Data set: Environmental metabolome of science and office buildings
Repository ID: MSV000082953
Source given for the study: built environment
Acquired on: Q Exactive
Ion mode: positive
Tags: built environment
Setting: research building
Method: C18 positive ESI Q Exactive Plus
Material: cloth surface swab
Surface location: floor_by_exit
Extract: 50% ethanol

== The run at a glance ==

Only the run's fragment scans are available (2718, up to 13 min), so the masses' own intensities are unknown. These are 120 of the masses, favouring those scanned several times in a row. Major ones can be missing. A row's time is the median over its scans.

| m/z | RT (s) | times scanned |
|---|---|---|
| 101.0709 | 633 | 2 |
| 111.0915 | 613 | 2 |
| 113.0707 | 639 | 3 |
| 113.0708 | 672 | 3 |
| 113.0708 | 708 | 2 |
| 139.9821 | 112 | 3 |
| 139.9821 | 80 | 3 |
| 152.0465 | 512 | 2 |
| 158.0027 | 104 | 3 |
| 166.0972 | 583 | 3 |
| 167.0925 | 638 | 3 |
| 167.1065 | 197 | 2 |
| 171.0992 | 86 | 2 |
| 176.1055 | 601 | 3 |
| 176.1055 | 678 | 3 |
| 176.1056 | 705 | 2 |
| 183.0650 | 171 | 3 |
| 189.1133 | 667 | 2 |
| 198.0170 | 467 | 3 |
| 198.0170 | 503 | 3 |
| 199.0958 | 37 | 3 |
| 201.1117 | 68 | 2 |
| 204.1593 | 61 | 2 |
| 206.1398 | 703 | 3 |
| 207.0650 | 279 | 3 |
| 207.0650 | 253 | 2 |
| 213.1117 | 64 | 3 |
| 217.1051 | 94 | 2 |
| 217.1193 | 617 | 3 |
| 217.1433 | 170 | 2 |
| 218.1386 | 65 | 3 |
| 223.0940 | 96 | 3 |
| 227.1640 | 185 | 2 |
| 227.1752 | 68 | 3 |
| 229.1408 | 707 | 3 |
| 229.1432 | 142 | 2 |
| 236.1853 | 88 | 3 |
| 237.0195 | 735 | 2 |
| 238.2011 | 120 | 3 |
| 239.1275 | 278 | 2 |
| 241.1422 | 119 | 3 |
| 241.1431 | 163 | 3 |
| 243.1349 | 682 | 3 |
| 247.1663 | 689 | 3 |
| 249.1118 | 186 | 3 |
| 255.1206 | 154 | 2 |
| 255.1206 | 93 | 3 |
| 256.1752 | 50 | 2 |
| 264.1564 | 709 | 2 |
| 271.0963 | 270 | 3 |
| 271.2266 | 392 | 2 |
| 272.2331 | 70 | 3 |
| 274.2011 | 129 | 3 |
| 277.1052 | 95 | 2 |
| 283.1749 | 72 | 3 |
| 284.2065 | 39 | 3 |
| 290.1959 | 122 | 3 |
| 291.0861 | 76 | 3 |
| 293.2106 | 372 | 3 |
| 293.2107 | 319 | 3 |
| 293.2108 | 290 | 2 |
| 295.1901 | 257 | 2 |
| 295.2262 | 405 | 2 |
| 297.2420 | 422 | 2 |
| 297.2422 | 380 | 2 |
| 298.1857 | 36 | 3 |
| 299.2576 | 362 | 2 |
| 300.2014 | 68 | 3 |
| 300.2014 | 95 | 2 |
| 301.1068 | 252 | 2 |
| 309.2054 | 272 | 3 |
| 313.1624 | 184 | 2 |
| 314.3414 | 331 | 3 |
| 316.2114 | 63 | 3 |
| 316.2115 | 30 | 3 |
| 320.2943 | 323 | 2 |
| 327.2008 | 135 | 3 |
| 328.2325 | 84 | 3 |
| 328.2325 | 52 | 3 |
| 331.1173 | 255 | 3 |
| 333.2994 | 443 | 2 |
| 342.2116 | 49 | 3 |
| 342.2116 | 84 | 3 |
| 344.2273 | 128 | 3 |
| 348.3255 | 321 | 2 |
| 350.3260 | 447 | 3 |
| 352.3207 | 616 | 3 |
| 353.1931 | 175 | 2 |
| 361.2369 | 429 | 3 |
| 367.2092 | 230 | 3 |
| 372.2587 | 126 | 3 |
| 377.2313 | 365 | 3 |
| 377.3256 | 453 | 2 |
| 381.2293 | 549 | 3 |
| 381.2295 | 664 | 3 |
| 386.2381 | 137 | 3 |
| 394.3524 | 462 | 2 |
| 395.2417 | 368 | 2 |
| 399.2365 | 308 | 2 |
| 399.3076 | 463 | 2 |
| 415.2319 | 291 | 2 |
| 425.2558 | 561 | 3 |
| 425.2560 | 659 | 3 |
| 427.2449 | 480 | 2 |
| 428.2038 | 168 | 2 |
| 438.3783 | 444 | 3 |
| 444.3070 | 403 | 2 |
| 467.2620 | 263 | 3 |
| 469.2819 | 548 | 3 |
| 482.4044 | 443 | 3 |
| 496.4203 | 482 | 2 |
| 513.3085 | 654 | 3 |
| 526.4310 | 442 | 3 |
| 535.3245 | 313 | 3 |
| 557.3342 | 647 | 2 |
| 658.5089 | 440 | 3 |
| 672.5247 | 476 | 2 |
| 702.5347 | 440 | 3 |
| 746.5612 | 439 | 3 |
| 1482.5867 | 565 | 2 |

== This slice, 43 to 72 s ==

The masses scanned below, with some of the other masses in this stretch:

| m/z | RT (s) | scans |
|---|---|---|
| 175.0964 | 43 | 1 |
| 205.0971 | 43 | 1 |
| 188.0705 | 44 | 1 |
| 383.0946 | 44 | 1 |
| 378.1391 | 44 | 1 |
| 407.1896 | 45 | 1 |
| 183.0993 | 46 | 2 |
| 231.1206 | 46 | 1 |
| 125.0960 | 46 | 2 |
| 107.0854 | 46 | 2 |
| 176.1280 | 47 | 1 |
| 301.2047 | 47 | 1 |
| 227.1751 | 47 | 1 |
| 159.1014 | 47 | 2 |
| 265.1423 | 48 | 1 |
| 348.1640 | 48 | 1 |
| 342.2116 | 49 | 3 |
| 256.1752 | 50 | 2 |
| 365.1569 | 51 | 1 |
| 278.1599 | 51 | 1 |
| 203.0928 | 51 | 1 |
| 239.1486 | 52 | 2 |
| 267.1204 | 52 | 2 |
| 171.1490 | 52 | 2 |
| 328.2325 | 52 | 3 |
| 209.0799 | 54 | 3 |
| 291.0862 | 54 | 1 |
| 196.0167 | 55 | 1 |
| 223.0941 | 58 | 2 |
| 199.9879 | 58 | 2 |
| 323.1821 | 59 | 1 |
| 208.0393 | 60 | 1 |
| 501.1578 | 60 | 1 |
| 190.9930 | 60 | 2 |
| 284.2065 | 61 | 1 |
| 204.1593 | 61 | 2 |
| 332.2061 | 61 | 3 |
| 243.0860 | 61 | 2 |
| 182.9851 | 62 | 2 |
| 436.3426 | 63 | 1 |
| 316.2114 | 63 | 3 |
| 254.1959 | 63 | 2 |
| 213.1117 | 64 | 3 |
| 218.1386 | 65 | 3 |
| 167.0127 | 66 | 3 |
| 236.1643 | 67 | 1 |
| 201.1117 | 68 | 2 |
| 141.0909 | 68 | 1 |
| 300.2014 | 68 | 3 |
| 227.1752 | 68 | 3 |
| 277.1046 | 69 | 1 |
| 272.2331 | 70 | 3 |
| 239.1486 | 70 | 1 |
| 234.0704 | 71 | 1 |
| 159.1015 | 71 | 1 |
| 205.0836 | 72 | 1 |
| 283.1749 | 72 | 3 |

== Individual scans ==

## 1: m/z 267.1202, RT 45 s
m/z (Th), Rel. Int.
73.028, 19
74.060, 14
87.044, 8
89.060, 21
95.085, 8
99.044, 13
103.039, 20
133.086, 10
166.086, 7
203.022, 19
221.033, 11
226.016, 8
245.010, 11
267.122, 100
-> Low-mass fragments fit 133.086 C6H13O3+, 103.039 C4H7O3+, 99.044 C5H7O2+, 95.085 C7H11+, 89.060 C4H9O2+, 87.044 C4H7O2+, 74.060 C3H8NO+, 73.028 C3H5O2+. Often a marker: 133.086 (polyethylene glycol unit), 89.060 (polyethylene glycol unit); isomers are possible.

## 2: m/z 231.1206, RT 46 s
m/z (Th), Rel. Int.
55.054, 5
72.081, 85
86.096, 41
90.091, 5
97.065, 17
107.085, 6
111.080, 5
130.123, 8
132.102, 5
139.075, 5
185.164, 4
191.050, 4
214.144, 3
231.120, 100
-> Low-mass fragments fit 107.085 C8H11+, 90.091 C4H12NO+, 86.096 C5H12N+, 72.081 C4H10N+, 55.054 C4H7+. Often a marker: 86.096 (leucine or isoleucine immonium); isomers are possible.

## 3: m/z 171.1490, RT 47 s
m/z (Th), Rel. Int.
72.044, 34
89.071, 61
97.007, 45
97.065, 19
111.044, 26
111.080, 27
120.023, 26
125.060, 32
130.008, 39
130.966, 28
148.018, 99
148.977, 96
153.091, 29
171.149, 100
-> Ion formula C9H19N2O+; adduct and structure open. This scan alone may not settle the call. Some main peaks are unassigned, so the spectrum may be mixed.

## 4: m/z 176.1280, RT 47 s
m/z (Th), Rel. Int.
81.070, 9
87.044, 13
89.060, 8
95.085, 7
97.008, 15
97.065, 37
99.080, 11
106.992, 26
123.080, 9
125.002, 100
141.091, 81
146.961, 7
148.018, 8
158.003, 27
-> C8H18NO3+; most likely C8H14O3 as [M+NH4]+. No structure assigned.

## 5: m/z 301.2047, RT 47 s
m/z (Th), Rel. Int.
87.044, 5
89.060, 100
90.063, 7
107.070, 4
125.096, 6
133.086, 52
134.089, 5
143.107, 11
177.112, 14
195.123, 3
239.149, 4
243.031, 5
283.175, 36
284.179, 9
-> [M+NH4]+ of C12H26O7; best candidate, uncertain: Hexaethylene glycol, OCCOCCOCCOCCOCCOCCO. The selected precursor is its M+1 isotope peak. Estimated probability 0.59.

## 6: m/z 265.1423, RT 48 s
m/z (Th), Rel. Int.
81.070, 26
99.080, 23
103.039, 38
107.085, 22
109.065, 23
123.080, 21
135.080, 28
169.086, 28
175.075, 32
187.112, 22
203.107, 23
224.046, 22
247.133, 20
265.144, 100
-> Best ion formula, uncertain: C15H21O4+. Estimated probability 0.80.
Assigned peaks: 81.070 C6H9+ (C9H12O4 lost); 99.080 C6H11O+ (C9H10O3 lost); 103.039 C4H7O3+ (C11H14O lost); 107.085 C8H11+ (C7H10O4 lost); 109.065 C7H9O+ (C8H12O3 lost); 123.080 C8H11O+ (C7H10O3 lost); 135.080 C9H11O+ (C6H10O3 lost); 169.086 C9H13O3+ (C6H8O lost); 175.075 C11H11O2+ (C4H10O2 lost); 187.112 C13H15O+ (C2H6O3 lost); 203.107 C13H15O2+ (C2H6O2 lost); 247.133 C15H19O3+ (H2O lost); 265.144 precursor

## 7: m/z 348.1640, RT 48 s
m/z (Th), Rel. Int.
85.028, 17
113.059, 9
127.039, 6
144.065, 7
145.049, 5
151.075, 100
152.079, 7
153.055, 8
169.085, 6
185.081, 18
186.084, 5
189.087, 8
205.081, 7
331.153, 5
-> Tentatively COc1cc(CCO)ccc1OC1OC(CO)C(O)C(O)C1O or a related isomer (C15H22O8, [M+NH4]+). Estimated probability 0.61.
Assigned peaks: 85.028 C4H5O2+; 113.059 C6H9O2+; 127.039 C6H7O3+; 145.049 C6H9O4+; 151.075 C9H11O2+ (C6H15NO6 lost); 153.055 C8H9O3+ (C7H17NO5 lost); 169.085 C9H13O3+ (C6H13NO5 lost); 185.081 C9H13O4+ (C6H13NO4 lost)

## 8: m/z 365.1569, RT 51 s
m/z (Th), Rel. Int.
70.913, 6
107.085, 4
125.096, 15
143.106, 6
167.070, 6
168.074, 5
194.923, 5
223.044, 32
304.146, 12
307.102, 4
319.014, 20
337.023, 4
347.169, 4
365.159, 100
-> Low-mass fragments fit 143.106 C8H15O2+, 125.096 C8H13O+, 107.085 C8H11+.

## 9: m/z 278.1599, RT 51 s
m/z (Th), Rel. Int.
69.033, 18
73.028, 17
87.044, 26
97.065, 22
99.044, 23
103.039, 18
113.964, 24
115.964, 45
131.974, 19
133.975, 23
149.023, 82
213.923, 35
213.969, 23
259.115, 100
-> Best ion formula, uncertain: C12H24NO6+.

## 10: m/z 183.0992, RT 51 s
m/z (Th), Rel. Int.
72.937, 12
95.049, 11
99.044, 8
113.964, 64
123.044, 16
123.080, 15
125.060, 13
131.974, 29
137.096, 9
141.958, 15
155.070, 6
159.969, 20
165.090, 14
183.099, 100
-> Best ion formula, uncertain: C6H11N6O+. This scan alone may not settle the call.

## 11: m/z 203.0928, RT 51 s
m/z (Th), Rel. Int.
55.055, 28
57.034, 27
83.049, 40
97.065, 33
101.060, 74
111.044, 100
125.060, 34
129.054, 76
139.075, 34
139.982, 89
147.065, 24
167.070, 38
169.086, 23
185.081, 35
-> Low-mass fragments fit 169.086 C9H13O3+, 147.065 C6H11O4+, 139.075 C8H11O2+, 129.054 C6H9O3+, 125.060 C7H9O2+, 111.044 C6H7O2+, 101.060 C5H9O2+, 97.065 C6H9O+, 83.049 C5H7O+, 57.034 C3H5O+, 55.055 C4H7+.

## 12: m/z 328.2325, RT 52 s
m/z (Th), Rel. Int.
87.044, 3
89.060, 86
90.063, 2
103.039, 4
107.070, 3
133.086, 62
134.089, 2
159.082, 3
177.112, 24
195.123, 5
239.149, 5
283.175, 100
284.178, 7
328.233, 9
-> [M+NH4]+ of C14H30O7; best candidate, uncertain: CCOCCOCCOCCOCCOCCOCCO. Estimated probability 0.63. Class: Organooxygen compounds.
Chance of each structure for C14H30O7 [M+NH4]+: 63% CCOCCOCCOCCOCCOCCOCCO; 37% something else
Assigned peaks: 89.060 C4H9O2+; 103.039 C4H7O3+; 133.086 C6H13O3+; 177.112 C8H17O4+; 195.123 C8H19O5+ (C6H15NO2 lost); 239.149 C10H23O6+ (C4H11NO lost); 283.175 C12H27O7+ (C2H7N lost); 328.233 precursor

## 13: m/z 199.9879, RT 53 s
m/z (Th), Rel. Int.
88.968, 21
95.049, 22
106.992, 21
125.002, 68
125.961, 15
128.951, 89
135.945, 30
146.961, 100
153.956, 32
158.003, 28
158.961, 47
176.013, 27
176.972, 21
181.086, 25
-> Likely iron adduct ion: FeC5H8N2O3+. Estimated probability 0.95.

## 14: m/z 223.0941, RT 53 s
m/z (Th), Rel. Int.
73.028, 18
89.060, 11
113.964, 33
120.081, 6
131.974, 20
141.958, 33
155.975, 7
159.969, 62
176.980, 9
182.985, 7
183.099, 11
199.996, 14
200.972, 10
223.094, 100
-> Ion formula C10H16NaO4+; adduct and structure open. Another ion of the same compound would help confirm this. Some main peaks are unassigned, so the spectrum may be mixed.

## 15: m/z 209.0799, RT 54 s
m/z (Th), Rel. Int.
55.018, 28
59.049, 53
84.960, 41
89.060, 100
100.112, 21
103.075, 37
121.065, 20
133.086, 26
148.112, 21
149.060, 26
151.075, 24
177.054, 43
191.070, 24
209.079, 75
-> C11H13O4+; most likely C11H12O4 as [M+H]+. No structure assigned. Estimated probability 0.74.
Assigned peaks: 55.018 C3H3O+ (C8H10O3 lost); 59.049 C3H7O+ (C8H6O3 lost); 89.060 C4H9O2+ (C7H4O2 lost); 121.065 C8H9O+ (C3H4O3 lost); 149.060 C9H9O2+ (C2H4O2 lost); 151.075 C9H11O2+ (C2H2O2 lost); 177.054 C10H9O3+ (CH4O lost); 191.070 C11H11O3+ (H2O lost); 209.079 precursor

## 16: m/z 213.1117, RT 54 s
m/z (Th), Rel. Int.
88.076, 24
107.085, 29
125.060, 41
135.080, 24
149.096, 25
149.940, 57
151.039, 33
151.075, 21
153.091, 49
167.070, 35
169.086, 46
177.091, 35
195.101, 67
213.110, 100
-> Precursor loses H2O to 195.101, 2 H2O to 177.091, C2H6O to 167.070, C2H4O2 to 153.091. Low-mass fragments fit 149.096 C10H13O+, 135.080 C9H11O+, 125.060 C7H9O2+, 107.085 C8H11+, 88.076 C4H10NO+.

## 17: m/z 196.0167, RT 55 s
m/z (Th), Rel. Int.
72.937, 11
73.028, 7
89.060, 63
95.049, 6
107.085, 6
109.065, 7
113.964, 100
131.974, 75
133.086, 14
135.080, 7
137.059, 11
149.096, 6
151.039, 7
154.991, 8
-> Likely iron adduct ion: FeC6H10N3O+. Estimated probability 0.73.

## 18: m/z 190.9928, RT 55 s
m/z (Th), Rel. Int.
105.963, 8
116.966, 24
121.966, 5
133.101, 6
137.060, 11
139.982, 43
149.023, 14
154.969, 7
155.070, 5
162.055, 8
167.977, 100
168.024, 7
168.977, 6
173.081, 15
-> Reads as inorganic or metal-containing ion. This scan alone may not settle the call. Estimated probability 0.78.

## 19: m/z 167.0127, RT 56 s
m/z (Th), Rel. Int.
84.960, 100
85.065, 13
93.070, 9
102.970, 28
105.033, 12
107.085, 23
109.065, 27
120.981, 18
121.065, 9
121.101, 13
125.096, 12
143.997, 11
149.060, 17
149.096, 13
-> Reads as inorganic or metal-containing ion. This scan alone may not settle the call. Estimated probability 0.78.

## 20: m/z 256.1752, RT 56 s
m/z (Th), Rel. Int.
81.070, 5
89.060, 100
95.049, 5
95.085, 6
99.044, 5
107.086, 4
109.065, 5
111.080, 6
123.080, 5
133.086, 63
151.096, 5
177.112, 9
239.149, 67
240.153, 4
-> [M+NH4]+ of C10H22O6; best candidate, uncertain: pentaethylene glycol, OCCOCCOCCOCCOCCO. Estimated probability 0.63.
Chance of each structure for C10H22O6 [M+NH4]+: 63% pentaethylene glycol, OCCOCCOCCOCCOCCO; 37% something else
Assigned peaks: 81.070 C6H9+; 89.060 C4H9O2+; 95.049 C6H7O+; 95.085 C7H11+; 99.044 C5H7O2+; 109.065 C7H9O+; 111.080 C7H11O+; 123.080 C8H11O+; 133.086 C6H13O3+; 151.096 C6H15O4+ (C4H11NO2 lost); 177.112 C8H17O4+; 239.149 C10H23O6+ (NH3 lost)

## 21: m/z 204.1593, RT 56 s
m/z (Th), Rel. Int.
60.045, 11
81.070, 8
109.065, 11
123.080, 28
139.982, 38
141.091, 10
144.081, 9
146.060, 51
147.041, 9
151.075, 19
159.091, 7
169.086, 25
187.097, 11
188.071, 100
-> Best ion formula, uncertain: C10H22NO3+. This scan alone may not settle the call. Some main peaks are unassigned, so the spectrum may be mixed.

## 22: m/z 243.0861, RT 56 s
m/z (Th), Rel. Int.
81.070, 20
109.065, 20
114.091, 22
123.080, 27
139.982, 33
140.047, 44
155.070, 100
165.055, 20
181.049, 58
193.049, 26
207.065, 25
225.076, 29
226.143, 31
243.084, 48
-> [M+H]+ of C11H14O6; best candidate, uncertain: 2,3-dihydroxy-1-(4-hydroxy-3,5-dimethoxyphenyl)propan-1-one, COc1cc(C(=O)C(O)CO)cc(OC)c1O. Estimated probability 0.60.
Chance of each structure for C11H14O6 [M+H]+: 60% 2,3-dihydroxy-1-(4-hydroxy-3,5-dimethoxyphenyl)propan-1-one, COc1cc(C(=O)C(O)CO)cc(OC)c1O; 4% methyl 2-hydroxy-2-(4-hydroxy-3,5-dimethoxyphenyl)acetate, COC(=O)C(O)c1cc(OC)c(O)c(OC)c1; 36% something else
Assigned peaks: 81.070 C6H9+ (C5H6O6 lost); 109.065 C7H9O+ (C4H6O5 lost); 123.080 C8H11O+ (C3H4O5 lost); 140.047 C7H8O3+•; 155.070 C8H11O3+ (C3H4O3 lost); 165.055 C9H9O3+ (C2H6O3 lost); 181.049 C9H9O4+ (C2H6O2 lost); 193.049 C10H9O4+; 207.065 C11H11O4+ (2 H2O lost); 225.076 C11H13O5+ (H2O lost); 243.084 precursor

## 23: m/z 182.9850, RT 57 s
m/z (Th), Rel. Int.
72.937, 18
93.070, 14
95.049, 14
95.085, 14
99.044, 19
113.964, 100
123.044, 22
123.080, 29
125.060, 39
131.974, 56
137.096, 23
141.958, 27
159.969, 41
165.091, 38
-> Likely iron adduct ion: FeC5H7N2O2+. Estimated probability 0.93.

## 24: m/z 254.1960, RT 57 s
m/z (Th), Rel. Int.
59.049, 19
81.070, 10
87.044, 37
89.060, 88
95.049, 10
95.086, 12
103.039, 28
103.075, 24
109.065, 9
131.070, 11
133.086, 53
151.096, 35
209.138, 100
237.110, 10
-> C11H28NO5+; most likely C11H24O5 as [M+NH4]+. No structure assigned. Estimated probability 0.71. Class: Organooxygen compounds.
Chance of each structure for C11H24O5 [M+NH4]+: 15% 2-[2-[2-(1-ethoxypropan-2-yloxy)ethoxy]ethoxy]ethanol, CCOCC(C)OCCOCCOCCO; 7% CCOC(C)COCCOCCOCCO (in silico); 78% something else
Assigned peaks: 59.049 C3H7O+; 81.070 C6H9+; 87.044 C4H7O2+; 89.060 C4H9O2+; 95.049 C6H7O+; 95.086 C7H11+; 103.039 C4H7O3+; 103.075 C5H11O2+; 109.065 C7H9O+; 131.070 C6H11O3+; 133.086 C6H13O3+; 151.096 C6H15O4+ (C5H13NO lost); 209.138 C9H21O5+ (C2H7N lost)

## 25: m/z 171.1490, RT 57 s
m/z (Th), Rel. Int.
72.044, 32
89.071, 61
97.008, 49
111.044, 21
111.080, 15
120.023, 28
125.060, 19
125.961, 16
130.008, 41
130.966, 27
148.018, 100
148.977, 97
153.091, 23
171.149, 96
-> Best ion formula, uncertain: C9H19N2O+. This scan alone may not settle the call. Some main peaks are unassigned, so the spectrum may be mixed.

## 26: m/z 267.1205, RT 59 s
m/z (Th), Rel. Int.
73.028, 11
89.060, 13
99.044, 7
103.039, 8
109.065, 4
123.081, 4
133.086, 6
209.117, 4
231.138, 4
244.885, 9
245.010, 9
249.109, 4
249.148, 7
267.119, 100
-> C12H20NaO5+; most likely C12H20O5 as [M+Na]+. No structure assigned. This scan alone may not settle the call. Estimated probability 0.74.
Assigned peaks: 73.028 C3H5O2+ (C9H15NaO3 lost); 89.060 C4H9O2+ (C8H11NaO3 lost); 99.044 C5H7O2+ (C7H13NaO3 lost); 103.039 C4H7O3+ (C8H13NaO2 lost); 109.065 C7H9O+ (C5H11NaO4 lost); 123.081 C8H11O+ (C4H9NaO4 lost); 133.086 C6H13O3+ (C6H7NaO2 lost); 209.117 C12H17O3+; 249.109 C12H18NaO4+ (H2O lost); 267.119 precursor

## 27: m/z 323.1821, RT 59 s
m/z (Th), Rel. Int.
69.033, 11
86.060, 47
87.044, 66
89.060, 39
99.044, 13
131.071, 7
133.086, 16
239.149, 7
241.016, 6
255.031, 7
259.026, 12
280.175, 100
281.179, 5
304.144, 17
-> Precursor loses HNCO to 280.175. Low-mass fragments fit 133.086 C6H13O3+, 131.071 C6H11O3+, 99.044 C5H7O2+, 89.060 C4H9O2+, 87.044 C4H7O2+, 86.060 C4H8NO+, 69.033 C4H5O+. Often a marker: 133.086 (polyethylene glycol unit), 89.060 (polyethylene glycol unit); isomers are possible.

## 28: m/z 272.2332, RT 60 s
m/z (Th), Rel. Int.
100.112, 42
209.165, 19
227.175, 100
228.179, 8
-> Precursor loses C2H7N to 227.175. Tentative formulas, best first: C14H30N3O2+, score 0.73. The first would be C14H29N3O2 as [M+H]+. Assuming C14H30N3O2+: fragment formulas: 227.175 C12H23N2O2+, 209.165 C12H21N2O+, 100.112 C6H14N+.

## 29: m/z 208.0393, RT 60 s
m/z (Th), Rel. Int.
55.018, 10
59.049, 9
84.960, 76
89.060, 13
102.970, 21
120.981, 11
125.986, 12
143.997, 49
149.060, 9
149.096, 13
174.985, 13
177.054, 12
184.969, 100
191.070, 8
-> Low-mass fragments fit 89.060 C4H9O2+, 59.049 C3H7O+, 55.018 C3H3O+.

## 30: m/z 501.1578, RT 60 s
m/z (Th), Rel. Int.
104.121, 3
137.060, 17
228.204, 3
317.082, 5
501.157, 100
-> Tentatively Kelampayoside A, COc1cc(OC2OC(COC3OCC(O)(CO)C3O)C(O)C(O)C2O)cc(OC)c1OC or a related isomer (C20H30O13, [M+Na]+). This scan alone may not settle the call. Estimated probability 0.62.
Chance of each structure for C20H30O13 [M+Na]+: 13% Kelampayoside A, COc1cc(OC2OC(COC3OCC(O)(CO)C3O)C(O)C(O)C2O)cc(OC)c1OC; 4% COc1cc(OC2OC(COC3OCC(O)C(O)C3O)C(O)C(O)C2O)cc(OC)c1OC; 83% something else
Assigned peaks: 137.060 C8H9O2+; 501.157 precursor

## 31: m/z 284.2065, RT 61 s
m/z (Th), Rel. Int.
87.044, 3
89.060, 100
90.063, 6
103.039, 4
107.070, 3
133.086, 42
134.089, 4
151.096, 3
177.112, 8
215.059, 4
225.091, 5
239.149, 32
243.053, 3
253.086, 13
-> [M+NH4]+ of C12H26O6; best candidate, uncertain: 3,6,9,12,15-Pentaoxaheptadecan-1-ol, CCOCCOCCOCCOCCOCCO. Estimated probability 0.53. Class: Organooxygen compounds.
Chance of each structure for C12H26O6 [M+NH4]+: 53% 3,6,9,12,15-Pentaoxaheptadecan-1-ol, CCOCCOCCOCCOCCOCCO; 47% something else
Assigned peaks: 89.060 C4H9O2+; 103.039 C4H7O3+; 133.086 C6H13O3+; 239.149 C10H23O6+ (C2H7N lost)

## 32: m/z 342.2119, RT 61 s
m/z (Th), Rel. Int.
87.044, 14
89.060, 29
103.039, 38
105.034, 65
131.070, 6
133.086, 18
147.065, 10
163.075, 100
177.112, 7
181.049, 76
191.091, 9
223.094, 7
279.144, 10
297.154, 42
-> C14H32NO8+; most likely C14H28O8 as [M+NH4]+. No structure assigned. Estimated probability 0.87.
Chance of each structure for C14H28O8 [M+NH4]+: 12% CCOC(=O)COCCOCCOCCOCCOCCO; 88% something else
Assigned peaks: 87.044 C4H7O2+; 89.060 C4H9O2+; 103.039 C4H7O3+; 105.034 C7H5O+; 131.070 C6H11O3+; 133.086 C6H13O3+; 147.065 C6H11O4+; 163.075 C10H11O2+; 177.112 C8H17O4+ (C6H15NO4 lost); 181.049 C9H9O4+; 279.144 C12H23O7+; 297.154 C12H25O8+ (C2H7N lost)

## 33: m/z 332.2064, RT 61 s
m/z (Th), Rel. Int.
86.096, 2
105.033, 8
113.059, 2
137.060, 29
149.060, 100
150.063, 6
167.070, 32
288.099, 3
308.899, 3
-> C16H30NO6+; most likely C16H26O6 as [M+NH4]+. No structure assigned. This scan alone may not settle the call. Estimated probability 0.72.
Assigned peaks: 105.033 C7H5O+; 137.060 C8H9O2+; 149.060 C9H9O2+; 167.070 C9H11O3+

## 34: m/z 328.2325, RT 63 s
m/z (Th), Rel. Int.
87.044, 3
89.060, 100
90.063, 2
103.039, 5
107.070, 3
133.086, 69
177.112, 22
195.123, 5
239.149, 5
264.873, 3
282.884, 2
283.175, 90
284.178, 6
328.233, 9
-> [M+NH4]+ of C14H30O7; best candidate, uncertain: CCOCCOCCOCCOCCOCCOCCO. Estimated probability 0.63. Class: Organooxygen compounds.
Chance of each structure for C14H30O7 [M+NH4]+: 63% CCOCCOCCOCCOCCOCCOCCO; 37% something else
Assigned peaks: 89.060 C4H9O2+; 103.039 C4H7O3+; 133.086 C6H13O3+; 177.112 C8H17O4+; 195.123 C8H19O5+ (C6H15NO2 lost); 239.149 C10H23O6+ (C4H11NO lost); 283.175 C12H27O7+ (C2H7N lost); 328.233 precursor

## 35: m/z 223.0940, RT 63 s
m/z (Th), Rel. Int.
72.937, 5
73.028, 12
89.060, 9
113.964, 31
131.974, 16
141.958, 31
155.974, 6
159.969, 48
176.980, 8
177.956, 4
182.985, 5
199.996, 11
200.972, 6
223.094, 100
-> Best ion formula, uncertain: C10H16NaO4+. Another ion of the same compound would help confirm this. Some main peaks are unassigned, so the spectrum may be mixed.

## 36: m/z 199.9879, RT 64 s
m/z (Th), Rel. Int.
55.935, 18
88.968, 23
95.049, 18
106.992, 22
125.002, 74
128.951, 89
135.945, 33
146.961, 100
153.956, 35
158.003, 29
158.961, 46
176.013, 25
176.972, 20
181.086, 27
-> Likely iron adduct ion: FeC5H8N2O3+. Estimated probability 0.95.

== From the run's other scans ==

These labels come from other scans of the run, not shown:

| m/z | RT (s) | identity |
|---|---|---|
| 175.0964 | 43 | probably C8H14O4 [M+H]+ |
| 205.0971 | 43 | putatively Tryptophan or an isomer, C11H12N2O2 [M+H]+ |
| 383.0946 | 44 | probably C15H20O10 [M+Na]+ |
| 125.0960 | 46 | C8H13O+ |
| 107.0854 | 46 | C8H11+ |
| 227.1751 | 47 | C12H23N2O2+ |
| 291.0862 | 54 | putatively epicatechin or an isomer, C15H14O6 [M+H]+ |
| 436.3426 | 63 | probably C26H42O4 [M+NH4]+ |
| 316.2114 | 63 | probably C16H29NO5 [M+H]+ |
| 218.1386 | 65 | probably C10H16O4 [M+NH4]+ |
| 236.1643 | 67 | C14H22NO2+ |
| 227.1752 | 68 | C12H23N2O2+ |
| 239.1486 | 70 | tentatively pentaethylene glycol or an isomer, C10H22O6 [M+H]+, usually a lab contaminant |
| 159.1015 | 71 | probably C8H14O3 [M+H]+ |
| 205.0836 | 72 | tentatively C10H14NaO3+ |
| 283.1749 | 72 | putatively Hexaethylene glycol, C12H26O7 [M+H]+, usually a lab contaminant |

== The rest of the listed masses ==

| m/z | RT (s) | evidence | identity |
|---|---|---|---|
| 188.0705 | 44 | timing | probably [M+H-NH3]+ of the molecule that gives 205.0971 (putatively Tryptophan or an isomer) |
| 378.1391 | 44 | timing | probably [M+NH4]+ of the molecule that gives 383.0946 (C15H20O10) |
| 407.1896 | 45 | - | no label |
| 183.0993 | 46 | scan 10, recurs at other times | tentatively C6H11N6O+ (perhaps background, or a peak's tail) |
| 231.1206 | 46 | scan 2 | no label |
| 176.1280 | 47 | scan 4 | probably C8H14O3 [M+NH4]+ |
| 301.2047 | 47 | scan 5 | perhaps an isotope peak of C12H30NO7+ |
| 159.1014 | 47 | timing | probably [M+H]+ of the molecule that gives 176.1280 (C8H14O3) |
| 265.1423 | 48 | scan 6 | tentatively C15H21O4+ |
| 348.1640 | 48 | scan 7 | tentatively COc1cc(CCO)ccc1OC1OC(CO)C(O)C(O)C1O or an isomer, C15H22O8 [M+NH4]+ |
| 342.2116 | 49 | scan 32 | probably C14H28O8 [M+NH4]+ |
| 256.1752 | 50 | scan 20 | tentatively pentaethylene glycol, C10H22O6 [M+NH4]+, usually a lab contaminant |
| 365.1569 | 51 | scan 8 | no label |
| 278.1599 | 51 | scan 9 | tentatively C12H24NO6+ |
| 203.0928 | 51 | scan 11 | no label |
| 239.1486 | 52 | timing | probably [M+H]+ of the molecule that gives 256.1752 (tentatively pentaethylene glycol), usually a lab contaminant |
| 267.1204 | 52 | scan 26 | probably C12H20O5 [M+Na]+ |
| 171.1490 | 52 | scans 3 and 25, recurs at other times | probably C9H19N2O+ (the spectrum may be mixed) (perhaps background, or a peak's tail) |
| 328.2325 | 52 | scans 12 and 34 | tentatively CCOCCOCCOCCOCCOCCOCCO, C14H30O7 [M+NH4]+, usually a lab contaminant |
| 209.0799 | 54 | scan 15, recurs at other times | probably C11H12O4 [M+H]+ (perhaps background, or a peak's tail) |
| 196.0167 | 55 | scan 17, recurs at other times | probably an iron adduct ion (perhaps background, or a peak's tail) |
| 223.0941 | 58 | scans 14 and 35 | probably C10H16NaO4+ (the spectrum may be mixed) |
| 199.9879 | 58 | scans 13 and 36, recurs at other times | probably an iron adduct ion (perhaps background, or a peak's tail) |
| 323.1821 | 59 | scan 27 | no label |
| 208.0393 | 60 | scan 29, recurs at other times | no label (perhaps background, or a peak's tail) |
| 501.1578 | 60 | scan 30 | tentatively Kelampayoside A or an isomer, C20H30O13 [M+Na]+ |
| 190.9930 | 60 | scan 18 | probably an inorganic or metal-containing ion |
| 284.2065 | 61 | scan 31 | tentatively 3,6,9,12,15-Pentaoxaheptadecan-1-ol, C12H26O6 [M+NH4]+, usually a lab contaminant |
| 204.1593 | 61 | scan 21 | tentatively C10H22NO3+ (the spectrum may be mixed) |
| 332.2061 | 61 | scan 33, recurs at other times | probably C16H26O6 [M+NH4]+ (perhaps background, or a peak's tail) |
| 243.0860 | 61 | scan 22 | tentatively 2,3-dihydroxy-1-(4-hydroxy-3,5-dimethoxyphenyl)propan-1-one, C11H14O6 [M+H]+ |
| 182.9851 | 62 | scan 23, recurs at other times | probably an iron adduct ion (perhaps background, or a peak's tail) |
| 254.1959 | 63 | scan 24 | probably C11H24O5 [M+NH4]+ |
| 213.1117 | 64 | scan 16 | no label |
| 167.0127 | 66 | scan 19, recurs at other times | probably an inorganic or metal-containing ion (perhaps background, or a peak's tail) |
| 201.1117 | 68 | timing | probably [M+H]+ of the molecule that gives 218.1386 (C10H16O4) |
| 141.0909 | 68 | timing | probably [M+H-H2O]+ of the molecule that gives 159.1015 (C8H14O3) |
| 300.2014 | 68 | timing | probably [M+NH4]+ of the molecule that gives 283.1749 (putatively Hexaethylene glycol), usually a lab contaminant |
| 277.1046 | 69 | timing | probably [M+K]+ of the molecule that gives 239.1486 (tentatively pentaethylene glycol or an isomer), usually a lab contaminant |
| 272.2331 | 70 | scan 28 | no label |
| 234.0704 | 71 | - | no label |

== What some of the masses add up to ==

- At 43 s, 2 masses probably come from one molecule, putatively Tryptophan or an isomer (C11H12N2O2): 205.0971 [M+H]+ and 188.0705 [M+H-NH3]+.
- At 44 s, 2 masses probably come from one molecule, C15H20O10: 383.0946 [M+Na]+ and 378.1391 [M+NH4]+.
- At 47 s, 2 masses probably come from one molecule, C8H14O3: 176.1280 [M+NH4]+ and 159.1014 [M+H]+.
- At 50 s, 2 masses probably come from one molecule, tentatively pentaethylene glycol (C10H22O6), usually a lab contaminant: 256.1752 [M+NH4]+ and 239.1486 [M+H]+.
- At 65 s, 2 masses probably come from one molecule, C10H16O4: 218.1386 [M+NH4]+ and 201.1117 [M+H]+.
- At 70 s, 2 masses probably come from one molecule, tentatively pentaethylene glycol or an isomer (C10H22O6), usually a lab contaminant: 239.1486 [M+H]+ and 277.1046 [M+K]+.
- At 71 s, 2 masses probably come from one molecule, C8H14O3: 159.1015 [M+H]+ and 141.0909 [M+H-H2O]+.
- At 72 s, 2 masses probably come from one molecule, putatively Hexaethylene glycol (C12H26O7), usually a lab contaminant: 283.1749 [M+H]+ and 300.2014 [M+NH4]+.